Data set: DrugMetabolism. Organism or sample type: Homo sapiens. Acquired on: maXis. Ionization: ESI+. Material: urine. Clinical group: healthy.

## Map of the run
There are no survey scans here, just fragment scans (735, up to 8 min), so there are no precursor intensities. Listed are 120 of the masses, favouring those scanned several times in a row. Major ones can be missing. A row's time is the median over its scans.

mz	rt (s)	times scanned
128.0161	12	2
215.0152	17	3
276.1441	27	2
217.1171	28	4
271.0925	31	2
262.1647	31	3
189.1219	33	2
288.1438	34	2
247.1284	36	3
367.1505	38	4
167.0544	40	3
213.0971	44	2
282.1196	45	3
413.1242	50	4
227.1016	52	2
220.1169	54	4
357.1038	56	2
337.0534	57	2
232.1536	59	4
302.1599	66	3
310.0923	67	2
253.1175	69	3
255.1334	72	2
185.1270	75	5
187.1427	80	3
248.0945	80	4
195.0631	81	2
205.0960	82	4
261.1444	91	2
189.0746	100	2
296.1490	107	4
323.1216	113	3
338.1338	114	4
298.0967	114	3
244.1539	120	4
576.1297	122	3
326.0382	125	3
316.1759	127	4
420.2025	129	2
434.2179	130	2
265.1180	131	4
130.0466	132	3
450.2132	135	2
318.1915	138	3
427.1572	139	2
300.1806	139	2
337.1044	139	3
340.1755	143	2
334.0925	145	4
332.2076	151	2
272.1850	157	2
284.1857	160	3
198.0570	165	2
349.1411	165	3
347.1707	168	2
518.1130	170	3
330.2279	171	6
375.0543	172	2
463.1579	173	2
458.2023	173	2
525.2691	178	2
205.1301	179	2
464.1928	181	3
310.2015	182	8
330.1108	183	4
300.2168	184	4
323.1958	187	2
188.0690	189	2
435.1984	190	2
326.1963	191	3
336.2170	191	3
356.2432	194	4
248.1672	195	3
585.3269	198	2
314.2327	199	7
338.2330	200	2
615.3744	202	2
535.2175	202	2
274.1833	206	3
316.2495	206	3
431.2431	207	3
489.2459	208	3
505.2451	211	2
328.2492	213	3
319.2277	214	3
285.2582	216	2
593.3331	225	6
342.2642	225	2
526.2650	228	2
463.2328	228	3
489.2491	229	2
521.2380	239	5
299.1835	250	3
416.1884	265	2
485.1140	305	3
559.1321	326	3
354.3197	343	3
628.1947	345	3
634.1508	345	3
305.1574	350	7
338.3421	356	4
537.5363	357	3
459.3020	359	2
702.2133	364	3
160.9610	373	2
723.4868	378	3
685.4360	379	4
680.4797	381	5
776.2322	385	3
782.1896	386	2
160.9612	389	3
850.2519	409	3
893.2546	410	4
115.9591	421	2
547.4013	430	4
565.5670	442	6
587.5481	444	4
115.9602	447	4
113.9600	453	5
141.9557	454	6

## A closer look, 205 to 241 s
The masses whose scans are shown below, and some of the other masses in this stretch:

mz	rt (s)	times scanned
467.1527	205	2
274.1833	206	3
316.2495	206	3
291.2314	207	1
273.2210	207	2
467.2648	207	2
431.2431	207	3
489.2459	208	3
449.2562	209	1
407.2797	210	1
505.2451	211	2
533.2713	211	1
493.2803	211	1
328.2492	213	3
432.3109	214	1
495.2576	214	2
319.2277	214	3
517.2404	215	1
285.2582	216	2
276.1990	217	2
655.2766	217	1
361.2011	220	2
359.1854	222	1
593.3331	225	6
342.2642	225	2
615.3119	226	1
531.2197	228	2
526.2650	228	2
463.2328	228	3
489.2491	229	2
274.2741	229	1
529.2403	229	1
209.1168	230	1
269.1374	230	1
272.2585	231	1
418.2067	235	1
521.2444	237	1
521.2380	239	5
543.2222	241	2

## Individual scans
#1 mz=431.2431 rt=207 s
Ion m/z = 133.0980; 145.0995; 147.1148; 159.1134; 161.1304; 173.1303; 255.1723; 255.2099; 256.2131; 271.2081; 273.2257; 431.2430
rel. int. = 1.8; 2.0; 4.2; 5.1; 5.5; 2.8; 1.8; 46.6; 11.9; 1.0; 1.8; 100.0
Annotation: The ion is C25H35O6+.
Assigned peaks: 431.2430: precursor | 255.2099: C19H27+ loss of C6H8O6 | 173.1303: C13H17+ | 161.1304: C12H17+ | 147.1148: C11H15+ | 145.0995: C11H13+

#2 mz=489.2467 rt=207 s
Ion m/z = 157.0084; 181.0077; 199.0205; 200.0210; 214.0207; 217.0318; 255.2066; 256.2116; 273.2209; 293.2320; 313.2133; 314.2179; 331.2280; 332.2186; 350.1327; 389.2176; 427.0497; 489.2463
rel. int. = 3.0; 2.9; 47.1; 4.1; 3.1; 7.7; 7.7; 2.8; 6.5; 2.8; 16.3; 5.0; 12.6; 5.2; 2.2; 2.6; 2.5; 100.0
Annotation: Likely Androsterone glucuronide, CC12CCC3C(CCC4CC(OC5OC(C(=O)O)C(O)C(O)C5O)CCC43C)C1CCC2=O or a close isomer (C25H38O8, [M+Na]+).
Assigned peaks: 489.2463: precursor | 389.2176: C19H33O8+ loss of C6H5Na | 331.2280: C21H31O3+ loss of C4H7NaO5 | 313.2133: C19H30NaO2+ loss of C6H8O6 | 293.2320: C15H33O5+ loss of C10H5NaO3 | 273.2209: C19H29O+ | 199.0205: C6H8NaO6+ | 157.0084: C4H6NaO5+

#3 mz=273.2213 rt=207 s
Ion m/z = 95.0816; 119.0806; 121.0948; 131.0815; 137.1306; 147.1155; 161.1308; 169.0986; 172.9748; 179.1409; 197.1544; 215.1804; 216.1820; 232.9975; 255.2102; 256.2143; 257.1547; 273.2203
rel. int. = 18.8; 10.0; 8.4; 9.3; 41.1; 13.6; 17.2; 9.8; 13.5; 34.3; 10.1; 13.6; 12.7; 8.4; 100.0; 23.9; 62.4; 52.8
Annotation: The ion is C19H29O+.
Assigned peaks: 273.2203: precursor | 255.2102: C19H27+ loss of H2O | 215.1804: C16H23+ loss of C3H6O | 179.1409: C12H19O+ loss of C7H10 | 161.1308: C12H17+ loss of C7H12O | 147.1155: C11H15+ loss of C8H14O | 137.1306: C10H17+ loss of C9H12O

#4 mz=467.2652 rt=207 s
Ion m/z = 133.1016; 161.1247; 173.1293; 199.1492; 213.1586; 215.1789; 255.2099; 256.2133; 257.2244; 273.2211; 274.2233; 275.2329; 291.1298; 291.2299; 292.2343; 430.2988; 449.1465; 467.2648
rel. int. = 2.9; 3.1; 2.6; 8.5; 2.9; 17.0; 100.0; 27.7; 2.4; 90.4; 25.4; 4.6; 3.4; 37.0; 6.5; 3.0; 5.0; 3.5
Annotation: Appears at about the same time as scan 2, and the two masses fit one molecule, C25H38O8, as [M+Na]+ there and [M+H]+ here. Likely Androsterone glucuronide, CC12CCC3C(CCC4CC(OC5OC(C(=O)O)C(O)C(O)C5O)CCC43C)C1CCC2=O or a close isomer (C25H38O8, [M+H]+). Likely class: Steroids and steroid derivatives.
Assigned peaks: 467.2648: precursor | 291.2299: C19H31O2+ loss of C6H8O6 | 275.2329: C19H31O+ loss of C6H8O7 | 273.2211: C19H29O+ loss of C6H10O7 | 255.2099: C19H27+ | 215.1789: C16H23+ | 199.1492: C15H19+

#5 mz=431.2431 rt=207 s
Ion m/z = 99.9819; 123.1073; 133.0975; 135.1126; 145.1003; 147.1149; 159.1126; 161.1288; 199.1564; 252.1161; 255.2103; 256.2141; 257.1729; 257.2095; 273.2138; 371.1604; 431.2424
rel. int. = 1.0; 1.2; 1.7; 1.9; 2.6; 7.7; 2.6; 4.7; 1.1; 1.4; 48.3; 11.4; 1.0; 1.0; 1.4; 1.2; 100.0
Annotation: Elutes with scan 2, and the two masses fit one molecule, C25H38O8, as [M+Na]+ there and [M+H-2H2O]+ here. So this ion is probably C25H35O6+.
Assigned peaks: 431.2424: precursor | 255.2103: C19H27+ loss of C6H8O6 | 147.1149: C11H15+ | 145.1003: C11H13+

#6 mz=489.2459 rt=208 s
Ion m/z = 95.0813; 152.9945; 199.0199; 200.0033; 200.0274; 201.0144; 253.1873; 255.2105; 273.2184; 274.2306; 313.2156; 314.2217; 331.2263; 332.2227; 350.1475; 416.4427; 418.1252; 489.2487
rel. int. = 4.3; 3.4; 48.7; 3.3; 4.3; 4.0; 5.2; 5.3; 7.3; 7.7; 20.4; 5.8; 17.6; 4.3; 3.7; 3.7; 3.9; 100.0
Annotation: Tentatively Androsterone glucuronide, CC12CCC3C(CCC4CC(OC5OC(C(=O)O)C(O)C(O)C5O)CCC43C)C1CCC2=O or a related isomer (C25H38O8, [M+Na]+). Likely class: Steroids and steroid derivatives.
Assigned peaks: 489.2487: precursor | 255.2105: C19H27+ | 201.0144: C9H6NaO4+ | 199.0199: C6H8NaO6+

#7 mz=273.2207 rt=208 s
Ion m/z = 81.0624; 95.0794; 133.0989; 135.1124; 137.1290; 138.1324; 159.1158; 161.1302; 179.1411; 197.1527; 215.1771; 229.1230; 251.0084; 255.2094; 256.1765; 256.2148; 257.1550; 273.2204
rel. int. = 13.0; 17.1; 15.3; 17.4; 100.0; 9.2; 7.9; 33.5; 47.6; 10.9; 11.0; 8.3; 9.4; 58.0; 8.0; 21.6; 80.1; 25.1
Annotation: The ion is C19H29O+. This scan alone may not settle the call. Much of the strong signal is not assigned to this ion.

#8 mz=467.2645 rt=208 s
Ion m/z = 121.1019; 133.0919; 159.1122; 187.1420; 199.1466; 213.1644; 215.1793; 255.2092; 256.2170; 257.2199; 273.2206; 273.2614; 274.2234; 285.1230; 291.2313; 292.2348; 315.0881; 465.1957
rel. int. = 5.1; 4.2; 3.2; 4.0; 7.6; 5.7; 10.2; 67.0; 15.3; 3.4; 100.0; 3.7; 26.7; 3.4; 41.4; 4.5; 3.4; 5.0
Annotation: Appears at about the same time as scan 2, and the two masses fit one molecule, C25H38O8, as [M+Na]+ there and [M+H]+ here. Likely Androsterone glucuronide, CC12CCC3C(CCC4CC(OC5OC(C(=O)O)C(O)C(O)C5O)CCC43C)C1CCC2=O or a close isomer (C25H38O8, [M+H]+). Likely class: Steroids and steroid derivatives.
Assigned peaks: 291.2313: C19H31O2+ loss of C6H8O6 | 273.2206: C19H29O+ loss of C6H10O7 | 255.2092: C19H27+ | 215.1793: C16H23+ | 213.1644: C16H21+ | 199.1466: C15H19+ | 121.1019: C9H13+

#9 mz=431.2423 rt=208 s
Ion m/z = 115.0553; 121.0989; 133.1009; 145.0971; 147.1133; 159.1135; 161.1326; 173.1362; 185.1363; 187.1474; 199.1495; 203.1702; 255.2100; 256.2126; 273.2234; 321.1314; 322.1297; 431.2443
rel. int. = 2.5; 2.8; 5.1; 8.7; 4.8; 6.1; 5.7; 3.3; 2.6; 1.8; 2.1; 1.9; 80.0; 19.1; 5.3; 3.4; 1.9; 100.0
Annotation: Elutes with scan 2, and together they fit one molecule, C25H38O8, as [M+Na]+ there and [M+H-2H2O]+ here. That would make the ion C25H35O6+.
Assigned peaks: 431.2443: precursor | 321.1314: C17H21O6+ loss of C8H14 | 255.2100: C19H27+ loss of C6H8O6 | 161.1326: C12H17+ | 133.1009: C10H13+

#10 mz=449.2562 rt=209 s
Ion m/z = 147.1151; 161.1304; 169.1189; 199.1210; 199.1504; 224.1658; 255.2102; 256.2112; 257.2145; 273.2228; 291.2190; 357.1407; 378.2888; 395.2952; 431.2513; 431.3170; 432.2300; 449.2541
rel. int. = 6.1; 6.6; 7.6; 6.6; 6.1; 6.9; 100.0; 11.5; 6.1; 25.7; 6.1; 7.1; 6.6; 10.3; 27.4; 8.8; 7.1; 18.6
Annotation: Comes out with scan 2, and the two masses fit one molecule, C25H38O8, as [M+Na]+ there and [M+H-H2O]+ here. From this scan alone: Neutral losses: C6H8O6 to 273.2228. No confident formula. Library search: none.

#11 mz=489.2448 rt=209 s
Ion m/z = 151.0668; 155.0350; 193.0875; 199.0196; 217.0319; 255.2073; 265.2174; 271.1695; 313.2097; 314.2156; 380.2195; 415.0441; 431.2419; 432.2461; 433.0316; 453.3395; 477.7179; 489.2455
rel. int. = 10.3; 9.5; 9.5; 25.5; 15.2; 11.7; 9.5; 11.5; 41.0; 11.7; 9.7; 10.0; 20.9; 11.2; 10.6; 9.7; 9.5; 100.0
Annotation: Tentative composition C25H38NaO8+.
Chance of each structure for C25H38O8 [M+Na]+: Androsterone glucuronide, CC12CCC3C(CCC4CC(OC5OC(C(=O)O)C(O)C(O)C5O)CCC43C)C1CCC2=O (0.47) | other (0.53)
Assigned peaks: 489.2455: precursor | 313.2097: C19H30NaO2+ loss of C6H8O6 | 271.1695: C18H23O2+ | 265.2174: C17H29O2+ | 199.0196: C6H8NaO6+

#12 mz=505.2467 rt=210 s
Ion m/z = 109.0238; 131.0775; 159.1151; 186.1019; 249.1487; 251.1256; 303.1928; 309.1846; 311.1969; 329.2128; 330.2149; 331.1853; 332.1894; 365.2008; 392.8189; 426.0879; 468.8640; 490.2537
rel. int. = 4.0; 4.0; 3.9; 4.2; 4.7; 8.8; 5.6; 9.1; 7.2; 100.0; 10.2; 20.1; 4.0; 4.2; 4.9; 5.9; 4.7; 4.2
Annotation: Level 4: C26H29FN8O2 | [M+H]+.
Assigned peaks: 329.2128: C19H26FN4+ loss of C7H4N4O2 | 249.1487: C13H18FN4+

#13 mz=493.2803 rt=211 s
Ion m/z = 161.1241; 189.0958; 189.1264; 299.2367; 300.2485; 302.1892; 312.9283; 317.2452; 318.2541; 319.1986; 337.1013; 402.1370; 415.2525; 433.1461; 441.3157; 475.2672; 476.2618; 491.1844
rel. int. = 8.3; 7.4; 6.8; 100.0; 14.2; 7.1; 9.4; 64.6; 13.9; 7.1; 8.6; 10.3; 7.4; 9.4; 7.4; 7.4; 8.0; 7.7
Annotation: Tentative composition C27H41O8+.
Assigned peaks: 475.2672: C27H39O7+ loss of H2O | 317.2452: C21H33O2+ loss of C6H8O6 | 299.2367: C21H31O+ loss of C6H10O7 | 189.1264: C13H17O+

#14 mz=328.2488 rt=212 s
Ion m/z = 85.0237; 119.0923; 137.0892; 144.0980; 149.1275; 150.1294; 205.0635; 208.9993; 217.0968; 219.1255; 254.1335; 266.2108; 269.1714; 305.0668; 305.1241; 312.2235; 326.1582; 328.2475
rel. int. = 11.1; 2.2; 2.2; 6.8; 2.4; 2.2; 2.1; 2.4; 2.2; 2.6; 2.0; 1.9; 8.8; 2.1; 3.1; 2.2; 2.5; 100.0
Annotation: Tentative composition C18H34NO4+. This scan alone may not settle the call.

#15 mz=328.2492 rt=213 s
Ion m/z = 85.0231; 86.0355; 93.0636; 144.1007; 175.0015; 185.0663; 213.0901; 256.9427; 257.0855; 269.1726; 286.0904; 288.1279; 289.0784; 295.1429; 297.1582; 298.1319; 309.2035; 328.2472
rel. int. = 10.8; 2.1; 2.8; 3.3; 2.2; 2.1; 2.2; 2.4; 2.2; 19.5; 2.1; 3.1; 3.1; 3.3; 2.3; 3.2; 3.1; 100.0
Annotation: The ion is C18H34NO4+. This scan alone may not settle the call.

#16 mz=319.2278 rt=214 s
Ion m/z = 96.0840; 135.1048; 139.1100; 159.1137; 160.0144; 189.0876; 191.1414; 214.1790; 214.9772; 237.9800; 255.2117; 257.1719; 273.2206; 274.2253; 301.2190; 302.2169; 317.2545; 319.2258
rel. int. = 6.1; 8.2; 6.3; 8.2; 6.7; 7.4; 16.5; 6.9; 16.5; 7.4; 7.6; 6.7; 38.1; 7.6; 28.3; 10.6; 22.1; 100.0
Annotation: The ion is C20H31O3+.

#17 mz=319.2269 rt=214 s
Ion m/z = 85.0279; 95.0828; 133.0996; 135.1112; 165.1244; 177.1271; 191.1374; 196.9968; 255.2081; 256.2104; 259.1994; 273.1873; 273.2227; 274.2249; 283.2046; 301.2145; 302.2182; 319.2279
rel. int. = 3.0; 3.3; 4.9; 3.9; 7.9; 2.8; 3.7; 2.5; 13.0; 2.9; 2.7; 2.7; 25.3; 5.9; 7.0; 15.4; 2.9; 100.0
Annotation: The ion is C20H31O3+.
Chance of each structure for C20H30O3 [M+H]+: Steviol, C=C1CC23CCC4C(C)(C(=O)O)CCCC4(C)C2CCC1(O)C3 (0.22) | other (0.78)
Assigned peaks: 319.2279: precursor | 301.2145: C20H29O2+ loss of H2O | 283.2046: C20H27O+ loss of 2 H2O | 273.2227: C19H29O+ loss of CH2O2 | 255.2081: C19H27+ loss of CH2O2 + H2O | 177.1271: C12H17O+ loss of C8H14O2 | 133.0996: C10H13+ loss of C10H18O3 | 85.0279: C4H5O2+

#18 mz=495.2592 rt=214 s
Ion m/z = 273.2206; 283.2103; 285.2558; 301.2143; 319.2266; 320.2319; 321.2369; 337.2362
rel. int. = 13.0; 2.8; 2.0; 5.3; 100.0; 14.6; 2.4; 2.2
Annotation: Tentative composition C26H39O9+.
Chance of each structure for C26H38O9 [M+H]+: CC12CCC3C(CCC4C(C)(C(=O)OC5OC(C(=O)O)C(O)C(O)C5O)CCCC34C)(CC1=O)C2 (in silico) (0.13) | other (0.87)
Assigned peaks: 319.2266: C20H31O3+ loss of C6H8O6 | 301.2143: C20H29O2+ loss of C6H10O7 | 273.2206: C19H29O+

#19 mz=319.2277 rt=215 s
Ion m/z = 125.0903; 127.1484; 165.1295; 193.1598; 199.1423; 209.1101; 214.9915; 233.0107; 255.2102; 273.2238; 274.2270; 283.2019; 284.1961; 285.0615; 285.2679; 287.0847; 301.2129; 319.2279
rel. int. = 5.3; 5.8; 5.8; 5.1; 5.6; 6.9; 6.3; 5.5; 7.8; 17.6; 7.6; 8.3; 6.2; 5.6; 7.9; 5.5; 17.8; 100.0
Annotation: The ion is C20H31O3+.

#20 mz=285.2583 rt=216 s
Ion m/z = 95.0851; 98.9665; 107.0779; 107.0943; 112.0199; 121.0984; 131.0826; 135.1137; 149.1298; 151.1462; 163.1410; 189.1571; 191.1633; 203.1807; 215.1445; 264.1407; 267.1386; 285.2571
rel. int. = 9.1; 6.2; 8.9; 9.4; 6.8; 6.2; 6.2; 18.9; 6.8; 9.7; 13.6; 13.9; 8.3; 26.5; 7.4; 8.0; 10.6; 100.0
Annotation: Tentative composition C21H33+. This scan alone may not settle the call.

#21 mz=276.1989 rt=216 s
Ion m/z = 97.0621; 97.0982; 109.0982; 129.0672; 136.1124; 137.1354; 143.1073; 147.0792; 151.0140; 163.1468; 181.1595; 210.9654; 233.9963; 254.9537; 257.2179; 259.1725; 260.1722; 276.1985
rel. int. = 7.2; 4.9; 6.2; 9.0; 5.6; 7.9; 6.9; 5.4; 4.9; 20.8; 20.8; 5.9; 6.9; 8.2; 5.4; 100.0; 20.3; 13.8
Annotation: Neutral losses: NH3 to 259.1725. Tentative formulas, best first: C14H30NO2S+, score 0.60. The first would be C14H29NO2S as [M+H]+. Under C14H30NO2S+: assigned ions: 259.1725 C14H27O2S+, 181.1595 C12H21O+, 163.1468 C12H19+, 143.1073 C8H15O2+, 136.1124 C9H14N+. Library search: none.

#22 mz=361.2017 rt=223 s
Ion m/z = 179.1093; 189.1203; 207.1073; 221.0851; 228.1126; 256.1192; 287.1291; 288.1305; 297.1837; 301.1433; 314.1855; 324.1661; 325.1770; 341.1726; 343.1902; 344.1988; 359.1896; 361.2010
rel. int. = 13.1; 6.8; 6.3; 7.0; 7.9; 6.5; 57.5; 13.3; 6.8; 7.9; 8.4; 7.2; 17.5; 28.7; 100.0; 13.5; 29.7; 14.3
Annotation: Likely formula C21H28O5 ([M+H]+, ion C21H29O5+).
Chance of each structure for C21H28O5 [M+H]+: Cortisone, CC12CCC(=O)C=C1CCC1C2C(=O)CC2(C)C1CCC2(O)C(=O)CO (0.07) | aldosterone hemiacetal, CC12CCC(=O)C=C1CCC1C2C2CC3(C(O)O2)C(C(=O)CO)CCC13 (0.04) | other (0.89)
Assigned peaks: 361.2010: precursor | 343.1902: C21H27O4+ loss of H2O | 325.1770: C21H25O3+ loss of 2 H2O | 301.1433: C18H21O4+ loss of C3H8O | 297.1837: C20H25O2+ loss of CH2O2 + H2O | 287.1291: C17H19O4+ loss of C4H10O

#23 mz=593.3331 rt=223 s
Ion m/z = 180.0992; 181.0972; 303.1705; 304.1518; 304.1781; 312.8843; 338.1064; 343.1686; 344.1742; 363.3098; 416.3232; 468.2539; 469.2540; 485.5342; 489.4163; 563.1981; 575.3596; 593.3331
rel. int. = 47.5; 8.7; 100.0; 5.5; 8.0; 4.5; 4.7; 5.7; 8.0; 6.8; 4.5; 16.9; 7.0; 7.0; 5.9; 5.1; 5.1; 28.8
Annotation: Likely formula C33H44N4O6 ([M+H]+, ion C33H45N4O6+). Likely class: Tetrapyrroles and derivatives.
Chance of each structure for C33H44N4O6 [M+H]+: Urobilinogen, CCC1=C(C)C(Cc2[nH]c(Cc3[nH]c(CC4NC(=O)C(C)=C4CC)c(C)c3CCC(=O)O)c(CCC(=O)O)c2C)NC1=O (0.47) | CCC1=C(C)C(Cc2[nH]c(Cc3[nH]c(CC4NC(=O)C(CC)=C4C)c(C)c3CCC(=O)O)c(CCC(=O)O)c2C)NC1=O (0.05) | CCC1=C(C)C(Cc2[nH]c(Cc3[nH]c(C=C4NC(=O)C(C)C4CC)c(C)c3CCC(=O)O)c(CCC(=O)O)c2C)NC1=O (0.03) | other (0.45)
Assigned peaks: 593.3331: precursor | 469.2540: C28H37O6+ loss of C5H8N4 | 468.2539: C31H34NO3+ | 344.1742: C22H22N3O+ | 343.1686: C24H23O2+ | 304.1781: C20H22N3+ | 181.0972: C9H13N2O2+

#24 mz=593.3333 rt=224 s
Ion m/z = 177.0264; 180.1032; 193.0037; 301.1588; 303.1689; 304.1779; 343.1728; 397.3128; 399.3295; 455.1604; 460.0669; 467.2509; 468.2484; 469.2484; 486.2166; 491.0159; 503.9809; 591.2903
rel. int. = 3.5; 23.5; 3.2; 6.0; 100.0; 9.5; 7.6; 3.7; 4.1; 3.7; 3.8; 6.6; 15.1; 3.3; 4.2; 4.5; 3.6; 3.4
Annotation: Tentatively Urobilinogen, CCC1=C(C)C(Cc2[nH]c(Cc3[nH]c(CC4NC(=O)C(C)=C4CC)c(C)c3CCC(=O)O)c(CCC(=O)O)c2C)NC1=O (C33H44N4O6, [M+H]+). Likely class: Tetrapyrroles and derivatives.
Chance of each structure for C33H44N4O6 [M+H]+: Urobilinogen, CCC1=C(C)C(Cc2[nH]c(Cc3[nH]c(CC4NC(=O)C(C)=C4CC)c(C)c3CCC(=O)O)c(CCC(=O)O)c2C)NC1=O (0.66) | CCC1=C(C)C(Cc2[nH]c(Cc3[nH]c(CC4NC(=O)C(CC)=C4C)c(C)c3CCC(=O)O)c(CCC(=O)O)c2C)NC1=O (0.06) | other (0.28)
Assigned peaks: 467.2509: C27H35N2O5+ loss of C6H10N2O | 343.1728: C18H23N4O3+ | 304.1779: C20H22N3+ | 303.1689: C17H23N2O3+ | 301.1588: C22H21O+

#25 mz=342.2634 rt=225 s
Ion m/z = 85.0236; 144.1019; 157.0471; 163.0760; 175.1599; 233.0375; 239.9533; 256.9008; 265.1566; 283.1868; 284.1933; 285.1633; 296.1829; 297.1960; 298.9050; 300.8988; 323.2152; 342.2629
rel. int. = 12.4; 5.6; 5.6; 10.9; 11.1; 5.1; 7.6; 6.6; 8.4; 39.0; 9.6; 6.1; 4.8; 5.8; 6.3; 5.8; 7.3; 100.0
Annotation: Tentative composition C19H36NO4+.

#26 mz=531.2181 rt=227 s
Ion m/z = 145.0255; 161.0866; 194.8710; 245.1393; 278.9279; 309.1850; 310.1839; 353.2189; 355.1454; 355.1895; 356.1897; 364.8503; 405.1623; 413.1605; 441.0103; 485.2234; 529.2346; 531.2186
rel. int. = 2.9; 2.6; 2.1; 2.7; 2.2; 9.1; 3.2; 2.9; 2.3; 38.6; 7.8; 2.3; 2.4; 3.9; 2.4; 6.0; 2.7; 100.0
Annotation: Tentative composition C26H36NaO10+. This scan alone may not settle the call.
Assigned peaks: 531.2186: precursor | 413.1605: C23H25O7+ | 309.1850: C21H25O2+ | 245.1393: C12H21O5+ | 145.0255: C7H6NaO2+

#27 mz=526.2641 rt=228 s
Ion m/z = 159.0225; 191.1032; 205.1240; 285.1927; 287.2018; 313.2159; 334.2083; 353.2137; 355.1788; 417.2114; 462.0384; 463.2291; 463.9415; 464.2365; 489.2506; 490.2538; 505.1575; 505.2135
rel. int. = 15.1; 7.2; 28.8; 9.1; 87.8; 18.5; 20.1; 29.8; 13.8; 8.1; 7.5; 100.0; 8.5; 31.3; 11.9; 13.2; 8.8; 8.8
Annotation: Likely formula C26H36O10 ([M+NH4]+, ion C26H40NO10+). This scan alone may not settle the call.
Assigned peaks: 463.2291: C25H35O8+ loss of CH5NO2 | 417.2114: C20H33O9+ loss of C6H7NO | 353.2137: C16H33O8+ loss of C10H7NO2 | 313.2159: C21H29O2+ | 287.2018: C19H27O2+

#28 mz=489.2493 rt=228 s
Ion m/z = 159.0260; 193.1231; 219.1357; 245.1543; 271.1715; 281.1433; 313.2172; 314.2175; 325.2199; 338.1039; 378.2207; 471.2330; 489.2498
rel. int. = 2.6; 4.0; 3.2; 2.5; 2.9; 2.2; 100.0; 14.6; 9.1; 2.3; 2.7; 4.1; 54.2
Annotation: Tentative composition C27H37O8+.
Assigned peaks: 489.2498: precursor | 471.2330: C27H35O7+ loss of H2O | 313.2172: C21H29O2+ loss of C6H8O6

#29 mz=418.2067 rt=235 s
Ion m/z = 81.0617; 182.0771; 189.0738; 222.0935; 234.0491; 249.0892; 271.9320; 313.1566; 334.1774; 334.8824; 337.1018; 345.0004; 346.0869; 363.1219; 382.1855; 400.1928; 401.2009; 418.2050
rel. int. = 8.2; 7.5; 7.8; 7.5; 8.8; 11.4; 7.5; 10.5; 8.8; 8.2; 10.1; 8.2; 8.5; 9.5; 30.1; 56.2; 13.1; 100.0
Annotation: Neutral losses: H2O to 400.1928, 2 H2O to 382.1855. No confident formula. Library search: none.

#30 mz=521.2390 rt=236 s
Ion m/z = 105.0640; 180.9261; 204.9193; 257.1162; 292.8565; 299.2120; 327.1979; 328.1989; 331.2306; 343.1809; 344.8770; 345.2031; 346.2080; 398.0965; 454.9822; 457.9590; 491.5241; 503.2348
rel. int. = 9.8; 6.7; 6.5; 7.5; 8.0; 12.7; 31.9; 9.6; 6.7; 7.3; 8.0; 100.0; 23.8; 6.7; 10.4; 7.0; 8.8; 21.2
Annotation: Likely formula C27H36O10 ([M+H]+, ion C27H37O10+). This scan alone may not settle the call.
Chance of each structure for C27H36O10 [M+H]+: CCCCCc1cc(O)c2c(c1)OC(C)(C)C1CCC(C(=O)OC3OC(C(=O)O)C(O)C(O)C3O)=CC21 (0.20) | CCCCCc1cc(OC2OC(C(=O)O)C(O)C(O)C2O)c2c(c1)OC(C)(C)C1CCC(C(=O)O)=CC21 (0.03) | other (0.77)
Assigned peaks: 345.2031: C21H29O4+ loss of C6H8O6 | 257.1162: C16H17O3+

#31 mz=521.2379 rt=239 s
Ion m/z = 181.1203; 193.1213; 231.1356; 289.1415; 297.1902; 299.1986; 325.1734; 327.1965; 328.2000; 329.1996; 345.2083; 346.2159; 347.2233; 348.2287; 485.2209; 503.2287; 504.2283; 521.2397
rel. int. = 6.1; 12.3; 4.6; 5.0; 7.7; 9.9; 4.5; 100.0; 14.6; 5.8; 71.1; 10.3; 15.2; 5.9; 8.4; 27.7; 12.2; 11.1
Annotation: Tentative composition C27H37O10+.
Chance of each structure for C27H36O10 [M+H]+: CCCCCc1cc(O)c2c(c1)OC(C)(C)C1CCC(C(=O)OC3OC(C(=O)O)C(O)C(O)C3O)=CC21 (0.20) | other (0.80)
Assigned peaks: 521.2397: precursor | 503.2287: C27H35O9+ loss of H2O | 347.2233: C21H31O4+ loss of C6H6O6 | 299.1986: C20H27O2+ | 297.1902: C13H29O7+ | 289.1415: C17H21O4+ | 231.1356: C15H19O2+ | 193.1213: C12H17O2+ | 181.1203: C11H17O2+

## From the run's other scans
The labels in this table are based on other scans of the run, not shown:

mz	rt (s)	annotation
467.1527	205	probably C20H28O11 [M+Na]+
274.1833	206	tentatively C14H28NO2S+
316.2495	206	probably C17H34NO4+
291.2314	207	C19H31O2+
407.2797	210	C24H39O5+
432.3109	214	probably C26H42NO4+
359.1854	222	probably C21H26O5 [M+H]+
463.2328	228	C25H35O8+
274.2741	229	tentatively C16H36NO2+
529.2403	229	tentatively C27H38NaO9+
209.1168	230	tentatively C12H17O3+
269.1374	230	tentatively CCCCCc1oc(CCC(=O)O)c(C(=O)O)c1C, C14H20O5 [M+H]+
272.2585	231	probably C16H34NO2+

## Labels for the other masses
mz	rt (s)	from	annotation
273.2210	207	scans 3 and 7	C19H29O+
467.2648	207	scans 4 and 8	likely Androsterone glucuronide or an isomer, C25H38O8 [M+H]+
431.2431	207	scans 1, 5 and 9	C25H35O6+
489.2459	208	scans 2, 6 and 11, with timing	probably [M+Na]+ of the molecule that gives 467.2648 (likely Androsterone glucuronide or an isomer)
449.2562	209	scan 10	unknown
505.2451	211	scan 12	probably C26H29FN8O2 [M+H]+
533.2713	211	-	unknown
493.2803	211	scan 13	tentatively C27H41O8+
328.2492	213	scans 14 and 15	tentatively C18H34NO4+
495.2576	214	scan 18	tentatively C26H39O9+
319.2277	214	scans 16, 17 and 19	probably C20H31O3+
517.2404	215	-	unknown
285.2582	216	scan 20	tentatively C21H33+
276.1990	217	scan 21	unknown
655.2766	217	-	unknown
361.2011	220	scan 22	probably C21H28O5 [M+H]+
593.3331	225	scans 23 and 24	tentatively Urobilinogen, C33H44N4O6 [M+H]+
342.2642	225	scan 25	tentatively C19H36NO4+
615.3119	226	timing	probably [M+Na]+ of the molecule that gives 593.3331 (tentatively Urobilinogen)
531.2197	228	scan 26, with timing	probably [M+Na]+ of the molecule that gives 526.2650 (C26H36O10)
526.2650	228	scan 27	probably C26H36O10 [M+NH4]+
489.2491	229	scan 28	tentatively C27H37O8+
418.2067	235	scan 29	unknown
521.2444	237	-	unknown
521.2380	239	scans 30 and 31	probably C27H36O10 [M+H]+
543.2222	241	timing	probably [M+Na]+ of the molecule that gives 521.2380 (C27H36O10)

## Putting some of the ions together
- At 207 s, 2 masses probably come from one molecule, likely Androsterone glucuronide or an isomer (C25H38O8): 467.2648 [M+H]+ and 489.2459 [M+Na]+.
- At 225 s, 2 masses probably come from one molecule, tentatively Urobilinogen (C33H44N4O6): 593.3331 [M+H]+ and 615.3119 [M+Na]+.
- At 228 s, 2 masses probably come from one molecule, C26H36O10: 526.2650 [M+NH4]+ and 531.2197 [M+Na]+.
- At 239 s, 2 masses probably come from one molecule, C27H36O10: 521.2380 [M+H]+ and 543.2222 [M+Na]+.